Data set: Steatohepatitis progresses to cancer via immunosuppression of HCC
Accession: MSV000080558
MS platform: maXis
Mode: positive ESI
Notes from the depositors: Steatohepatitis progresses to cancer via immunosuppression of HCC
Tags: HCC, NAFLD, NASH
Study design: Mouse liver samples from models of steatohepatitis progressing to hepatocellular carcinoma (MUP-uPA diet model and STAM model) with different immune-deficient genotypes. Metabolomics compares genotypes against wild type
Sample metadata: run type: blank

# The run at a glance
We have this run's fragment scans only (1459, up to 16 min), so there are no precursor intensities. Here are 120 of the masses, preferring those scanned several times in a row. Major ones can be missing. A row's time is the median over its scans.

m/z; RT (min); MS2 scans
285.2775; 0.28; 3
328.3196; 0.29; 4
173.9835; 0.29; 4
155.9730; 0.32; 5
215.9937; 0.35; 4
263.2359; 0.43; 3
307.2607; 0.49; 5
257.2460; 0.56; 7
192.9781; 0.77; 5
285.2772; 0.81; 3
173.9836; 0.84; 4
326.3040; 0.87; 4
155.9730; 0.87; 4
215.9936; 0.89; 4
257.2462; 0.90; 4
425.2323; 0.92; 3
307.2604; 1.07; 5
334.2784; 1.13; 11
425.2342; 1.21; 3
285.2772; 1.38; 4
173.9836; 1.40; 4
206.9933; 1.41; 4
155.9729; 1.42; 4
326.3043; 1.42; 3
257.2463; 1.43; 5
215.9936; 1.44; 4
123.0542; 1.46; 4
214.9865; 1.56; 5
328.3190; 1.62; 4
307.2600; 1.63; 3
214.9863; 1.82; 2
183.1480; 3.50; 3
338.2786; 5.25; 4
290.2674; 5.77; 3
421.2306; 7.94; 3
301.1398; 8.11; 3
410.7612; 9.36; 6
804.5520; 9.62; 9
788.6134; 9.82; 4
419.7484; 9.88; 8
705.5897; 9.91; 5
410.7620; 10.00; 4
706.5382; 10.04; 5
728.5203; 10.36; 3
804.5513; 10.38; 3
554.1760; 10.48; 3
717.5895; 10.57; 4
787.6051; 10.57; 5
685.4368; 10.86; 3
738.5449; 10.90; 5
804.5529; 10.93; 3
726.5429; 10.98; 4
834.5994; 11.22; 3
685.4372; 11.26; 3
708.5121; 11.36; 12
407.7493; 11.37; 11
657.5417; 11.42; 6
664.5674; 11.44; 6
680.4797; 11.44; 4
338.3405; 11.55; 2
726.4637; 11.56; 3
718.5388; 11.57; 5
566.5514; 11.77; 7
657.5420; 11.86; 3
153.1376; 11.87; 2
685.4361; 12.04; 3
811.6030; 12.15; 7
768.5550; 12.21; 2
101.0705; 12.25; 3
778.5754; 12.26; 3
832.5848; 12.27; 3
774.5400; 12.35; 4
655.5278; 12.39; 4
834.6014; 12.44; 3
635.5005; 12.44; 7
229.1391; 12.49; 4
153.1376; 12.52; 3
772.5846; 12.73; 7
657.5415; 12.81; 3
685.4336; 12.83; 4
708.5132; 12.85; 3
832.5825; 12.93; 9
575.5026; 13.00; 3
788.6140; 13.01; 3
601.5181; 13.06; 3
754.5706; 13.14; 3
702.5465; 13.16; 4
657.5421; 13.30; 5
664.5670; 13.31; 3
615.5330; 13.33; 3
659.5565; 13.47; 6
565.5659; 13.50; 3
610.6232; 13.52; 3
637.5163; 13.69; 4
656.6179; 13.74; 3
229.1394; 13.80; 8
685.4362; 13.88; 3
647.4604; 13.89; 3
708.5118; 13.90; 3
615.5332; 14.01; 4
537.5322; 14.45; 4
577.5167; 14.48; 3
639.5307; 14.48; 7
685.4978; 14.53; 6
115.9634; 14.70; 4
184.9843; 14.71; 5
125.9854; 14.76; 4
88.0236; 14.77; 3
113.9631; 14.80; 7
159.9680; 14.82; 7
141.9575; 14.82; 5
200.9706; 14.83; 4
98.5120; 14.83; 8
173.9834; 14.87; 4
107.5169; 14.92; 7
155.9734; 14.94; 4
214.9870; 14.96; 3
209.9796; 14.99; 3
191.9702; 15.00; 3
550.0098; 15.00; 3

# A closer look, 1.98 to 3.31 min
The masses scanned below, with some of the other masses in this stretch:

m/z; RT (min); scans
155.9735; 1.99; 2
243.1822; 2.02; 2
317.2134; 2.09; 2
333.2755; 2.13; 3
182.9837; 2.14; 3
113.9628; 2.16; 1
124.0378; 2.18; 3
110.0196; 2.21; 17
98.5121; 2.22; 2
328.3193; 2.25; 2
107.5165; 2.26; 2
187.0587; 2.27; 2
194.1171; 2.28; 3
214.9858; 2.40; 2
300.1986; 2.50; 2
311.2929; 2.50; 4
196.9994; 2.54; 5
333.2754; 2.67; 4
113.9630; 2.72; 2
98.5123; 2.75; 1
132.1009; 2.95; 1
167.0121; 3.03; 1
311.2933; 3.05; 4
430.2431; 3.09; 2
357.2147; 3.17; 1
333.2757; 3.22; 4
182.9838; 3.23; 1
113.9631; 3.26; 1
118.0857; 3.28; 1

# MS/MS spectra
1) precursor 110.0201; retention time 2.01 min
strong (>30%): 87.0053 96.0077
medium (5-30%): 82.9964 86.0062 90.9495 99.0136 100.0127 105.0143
Likely inorganic or metal-containing ion. A better scan would help confirm this.

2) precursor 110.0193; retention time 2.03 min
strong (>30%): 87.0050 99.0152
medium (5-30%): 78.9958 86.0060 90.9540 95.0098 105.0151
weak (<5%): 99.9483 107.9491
Likely inorganic or metal-containing ion. A better scan would help confirm this.

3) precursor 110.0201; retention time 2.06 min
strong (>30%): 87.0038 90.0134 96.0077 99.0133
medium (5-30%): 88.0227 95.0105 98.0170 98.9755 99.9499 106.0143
Likely inorganic or metal-containing ion. A better scan would help confirm this.

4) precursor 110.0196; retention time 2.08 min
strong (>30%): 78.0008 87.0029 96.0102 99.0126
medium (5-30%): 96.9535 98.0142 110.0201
Likely inorganic or metal-containing ion.

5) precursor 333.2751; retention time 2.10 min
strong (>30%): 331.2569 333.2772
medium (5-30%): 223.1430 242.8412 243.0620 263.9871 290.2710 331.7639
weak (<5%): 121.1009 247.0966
The ion is C20H38NaO2+. This ion alone may not settle the call.

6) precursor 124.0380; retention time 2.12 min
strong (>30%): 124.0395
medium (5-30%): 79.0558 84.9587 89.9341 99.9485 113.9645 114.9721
Tentative composition C6H6NO2+. A better scan would help confirm this.

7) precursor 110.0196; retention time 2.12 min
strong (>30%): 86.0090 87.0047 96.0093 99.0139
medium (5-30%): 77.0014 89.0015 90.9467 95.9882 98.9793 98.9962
Likely inorganic or metal-containing ion. A better scan would help confirm this.

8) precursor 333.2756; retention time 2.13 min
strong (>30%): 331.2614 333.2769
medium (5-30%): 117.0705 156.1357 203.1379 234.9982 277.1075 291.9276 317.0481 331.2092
Tentative composition C20H38NaO2+. This ion alone may not settle the call.

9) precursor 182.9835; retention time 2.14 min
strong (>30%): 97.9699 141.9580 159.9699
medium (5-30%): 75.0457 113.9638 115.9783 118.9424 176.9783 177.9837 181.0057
Likely inorganic or metal-containing ion. A better scan would help confirm this.

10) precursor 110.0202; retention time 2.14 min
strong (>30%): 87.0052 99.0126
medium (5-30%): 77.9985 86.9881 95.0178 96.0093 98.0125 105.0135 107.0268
Likely inorganic or metal-containing ion. A better scan would help confirm this.

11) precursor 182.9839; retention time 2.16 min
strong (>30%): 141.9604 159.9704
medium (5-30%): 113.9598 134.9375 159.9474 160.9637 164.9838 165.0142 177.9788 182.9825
Likely inorganic or metal-containing ion. A better scan would help confirm this.

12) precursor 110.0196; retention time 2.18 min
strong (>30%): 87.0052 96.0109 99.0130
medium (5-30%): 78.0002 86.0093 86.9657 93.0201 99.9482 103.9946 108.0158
Likely inorganic or metal-containing ion.

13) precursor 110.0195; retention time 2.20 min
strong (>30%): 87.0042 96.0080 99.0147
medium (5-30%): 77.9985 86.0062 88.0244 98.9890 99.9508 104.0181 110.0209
Likely inorganic or metal-containing ion.

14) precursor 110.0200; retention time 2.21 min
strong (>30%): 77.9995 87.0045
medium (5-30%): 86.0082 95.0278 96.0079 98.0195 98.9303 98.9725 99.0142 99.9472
Likely inorganic or metal-containing ion. A better scan would help confirm this.

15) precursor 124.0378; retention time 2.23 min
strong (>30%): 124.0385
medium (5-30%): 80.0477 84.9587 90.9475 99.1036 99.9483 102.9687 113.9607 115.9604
Tentative composition C6H6NO2+. A better scan would help confirm this.

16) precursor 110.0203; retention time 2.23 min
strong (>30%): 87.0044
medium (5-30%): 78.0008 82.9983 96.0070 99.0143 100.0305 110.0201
Likely inorganic or metal-containing ion. A better scan would help confirm this.

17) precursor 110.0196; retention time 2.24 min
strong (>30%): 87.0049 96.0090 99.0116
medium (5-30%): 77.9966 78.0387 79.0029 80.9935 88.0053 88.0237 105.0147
Likely inorganic or metal-containing ion.

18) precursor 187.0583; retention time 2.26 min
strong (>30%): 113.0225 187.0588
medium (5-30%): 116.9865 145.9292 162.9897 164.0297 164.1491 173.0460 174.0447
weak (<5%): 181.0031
C8H11O5+; most likely C8H10O5 as [M+H]+. No structure assigned. A better scan would help confirm this.
Peak formulas, by exact mass: m/z 113.0225 C5H5O3+; m/z 173.0460 C7H9O5+; m/z 187.0588 precursor

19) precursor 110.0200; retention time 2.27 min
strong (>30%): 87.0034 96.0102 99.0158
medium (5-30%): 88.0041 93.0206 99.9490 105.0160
Likely inorganic or metal-containing ion. A better scan would help confirm this.

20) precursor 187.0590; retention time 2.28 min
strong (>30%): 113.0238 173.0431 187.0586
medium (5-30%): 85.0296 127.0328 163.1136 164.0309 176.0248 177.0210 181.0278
C8H11O5+; most likely C8H10O5 as [M+H]+. No structure assigned. A better scan would help confirm this.
Peak formulas, by exact mass: m/z 85.0296 C4H5O2+; m/z 113.0238 C5H5O3+; m/z 173.0431 C7H9O5+; m/z 187.0586 precursor

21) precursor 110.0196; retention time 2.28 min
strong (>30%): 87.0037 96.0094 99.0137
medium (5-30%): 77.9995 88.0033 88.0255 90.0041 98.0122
Likely inorganic or metal-containing ion.

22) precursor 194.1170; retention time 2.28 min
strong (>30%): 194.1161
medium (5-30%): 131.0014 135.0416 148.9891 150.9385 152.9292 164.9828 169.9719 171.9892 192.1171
Tentative composition C11H16NO2+. A better scan would help confirm this. Much of the strong signal is not assigned to this ion.

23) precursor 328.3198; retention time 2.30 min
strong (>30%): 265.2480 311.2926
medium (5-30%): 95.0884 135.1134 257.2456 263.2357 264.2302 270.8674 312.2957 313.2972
Tentative composition C20H42NO2+. Much of the strong signal is not assigned to this ion.

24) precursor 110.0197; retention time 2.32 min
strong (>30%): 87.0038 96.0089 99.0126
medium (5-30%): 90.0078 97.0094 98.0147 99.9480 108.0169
Likely inorganic or metal-containing ion.

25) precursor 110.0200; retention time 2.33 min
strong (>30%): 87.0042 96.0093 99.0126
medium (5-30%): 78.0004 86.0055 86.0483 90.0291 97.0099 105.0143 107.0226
Likely inorganic or metal-containing ion.

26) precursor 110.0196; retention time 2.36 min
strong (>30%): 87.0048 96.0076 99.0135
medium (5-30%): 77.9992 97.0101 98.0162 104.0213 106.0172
Likely inorganic or metal-containing ion.

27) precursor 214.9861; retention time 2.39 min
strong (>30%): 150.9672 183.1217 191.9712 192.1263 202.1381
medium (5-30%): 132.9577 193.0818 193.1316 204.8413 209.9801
Likely inorganic or metal-containing ion. A better scan would help confirm this.

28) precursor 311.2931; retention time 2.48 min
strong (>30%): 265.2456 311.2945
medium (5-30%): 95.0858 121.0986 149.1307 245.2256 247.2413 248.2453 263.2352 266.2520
Tentative composition C20H39O2+.

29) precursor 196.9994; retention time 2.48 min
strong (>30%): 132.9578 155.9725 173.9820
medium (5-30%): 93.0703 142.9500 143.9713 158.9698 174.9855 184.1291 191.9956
Likely inorganic or metal-containing ion.

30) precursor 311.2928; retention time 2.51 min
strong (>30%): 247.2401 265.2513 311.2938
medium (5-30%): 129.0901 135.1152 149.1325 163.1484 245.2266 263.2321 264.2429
Likely the lipid FA 18:1 ethyl ester (C20H38O2, [M+H]+).
Peak formulas, by exact mass: m/z 129.0901 C7H13O2+; m/z 135.1152 C10H15+; m/z 149.1325 C11H17+; m/z 163.1484 C12H19+; m/z 245.2266 C18H29+; m/z 247.2401 C18H31+; m/z 265.2513 C18H33O+; m/z 311.2938 precursor

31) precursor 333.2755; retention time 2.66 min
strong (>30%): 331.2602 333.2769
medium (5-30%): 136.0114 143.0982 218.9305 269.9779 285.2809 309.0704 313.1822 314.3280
The ion is C20H38NaO2+. This ion alone may not settle the call.

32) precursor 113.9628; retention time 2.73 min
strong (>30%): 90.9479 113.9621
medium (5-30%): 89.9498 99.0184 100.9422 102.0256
Probably not a sample metabolite as such: iron adduct ion, FeC2H4NO+. A better scan would help confirm this.

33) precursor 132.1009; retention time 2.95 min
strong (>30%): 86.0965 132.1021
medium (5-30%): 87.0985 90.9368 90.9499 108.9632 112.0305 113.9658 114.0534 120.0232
C6H14NO2+; most likely C6H13NO2 as [M+H]+. No structure assigned. Likely class: Carboxylic acids and derivatives. A better scan would help confirm this.
Candidates for C6H13NO2 [M+H]+, with the chance of each: Leucine, CC(C)CC(N)C(=O)O: 27%; Isoleucine, CCC(C)C(N)C(=O)O: 4%; none of these: 69%
Peak formulas, by exact mass: m/z 86.0965 C5H12N+; m/z 132.1021 precursor

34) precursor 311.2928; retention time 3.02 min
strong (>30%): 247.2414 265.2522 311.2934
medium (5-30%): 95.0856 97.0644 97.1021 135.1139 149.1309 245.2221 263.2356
C20H39O2+; most likely C20H38O2 as [M+H]+. No structure assigned.
Peak formulas, by exact mass: m/z 95.0856 C7H11+; m/z 97.0644 C6H9O+; m/z 97.1021 C7H13+; m/z 149.1309 C11H17+; m/z 247.2414 C18H31+; m/z 263.2356 C18H31O+; m/z 265.2522 C18H33O+; m/z 311.2934 precursor

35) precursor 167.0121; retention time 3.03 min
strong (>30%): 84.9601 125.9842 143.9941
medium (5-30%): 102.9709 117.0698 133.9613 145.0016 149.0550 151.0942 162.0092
Likely inorganic or metal-containing ion.

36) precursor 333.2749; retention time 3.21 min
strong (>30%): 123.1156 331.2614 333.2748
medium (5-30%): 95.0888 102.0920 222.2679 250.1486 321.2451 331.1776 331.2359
Tentative composition C20H38NaO2+. This ion alone may not settle the call.

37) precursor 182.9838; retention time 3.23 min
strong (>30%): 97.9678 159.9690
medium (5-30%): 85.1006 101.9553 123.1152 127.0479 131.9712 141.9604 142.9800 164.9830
Likely inorganic or metal-containing ion. A better scan would help confirm this.

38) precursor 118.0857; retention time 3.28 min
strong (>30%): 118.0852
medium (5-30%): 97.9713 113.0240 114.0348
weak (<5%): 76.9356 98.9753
Tentative composition C5H12NO2+.

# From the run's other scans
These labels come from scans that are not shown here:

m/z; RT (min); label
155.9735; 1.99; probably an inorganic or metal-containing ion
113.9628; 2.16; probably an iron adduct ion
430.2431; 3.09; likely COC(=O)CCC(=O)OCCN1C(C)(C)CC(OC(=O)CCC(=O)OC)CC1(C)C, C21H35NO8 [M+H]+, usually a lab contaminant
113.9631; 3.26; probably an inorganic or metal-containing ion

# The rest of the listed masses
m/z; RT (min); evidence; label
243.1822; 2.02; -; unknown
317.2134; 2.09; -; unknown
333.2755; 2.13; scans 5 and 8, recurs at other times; probably C20H38NaO2+ (perhaps background, or a peak's tail)
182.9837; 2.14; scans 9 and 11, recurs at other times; probably an inorganic or metal-containing ion (perhaps background, or a peak's tail)
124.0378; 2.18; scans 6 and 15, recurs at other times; tentatively C6H6NO2+ (perhaps background, or a peak's tail)
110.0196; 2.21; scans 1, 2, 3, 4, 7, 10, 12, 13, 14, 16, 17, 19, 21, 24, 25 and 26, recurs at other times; probably an inorganic or metal-containing ion (perhaps background, or a peak's tail)
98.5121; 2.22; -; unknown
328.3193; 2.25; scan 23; tentatively C20H42NO2+ (the spectrum may be mixed)
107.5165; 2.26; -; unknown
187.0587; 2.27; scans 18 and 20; probably C8H10O5 [M+H]+
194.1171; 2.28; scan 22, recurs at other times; tentatively C11H16NO2+ (the spectrum may be mixed) (perhaps background, or a peak's tail)
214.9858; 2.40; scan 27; probably an inorganic or metal-containing ion
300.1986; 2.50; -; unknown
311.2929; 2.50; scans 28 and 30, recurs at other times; likely FA 18:1 ethyl ester, C20H38O2 [M+H]+ (perhaps background, or a peak's tail)
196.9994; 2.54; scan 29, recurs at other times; probably an inorganic or metal-containing ion (perhaps background, or a peak's tail)
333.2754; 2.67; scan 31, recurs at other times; probably C20H38NaO2+ (perhaps background, or a peak's tail)
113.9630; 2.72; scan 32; probably an iron adduct ion
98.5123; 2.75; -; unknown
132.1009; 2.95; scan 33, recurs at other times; probably C6H13NO2 [M+H]+ (perhaps background, or a peak's tail)
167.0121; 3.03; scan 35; probably an inorganic or metal-containing ion
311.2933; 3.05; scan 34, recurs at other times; probably C20H38O2 [M+H]+ (perhaps background, or a peak's tail)
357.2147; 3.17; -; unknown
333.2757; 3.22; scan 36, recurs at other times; tentatively C20H38NaO2+ (perhaps background, or a peak's tail)
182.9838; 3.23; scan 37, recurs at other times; probably an inorganic or metal-containing ion (perhaps background, or a peak's tail)
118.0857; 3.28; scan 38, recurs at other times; tentatively C5H12NO2+ (perhaps background, or a peak's tail)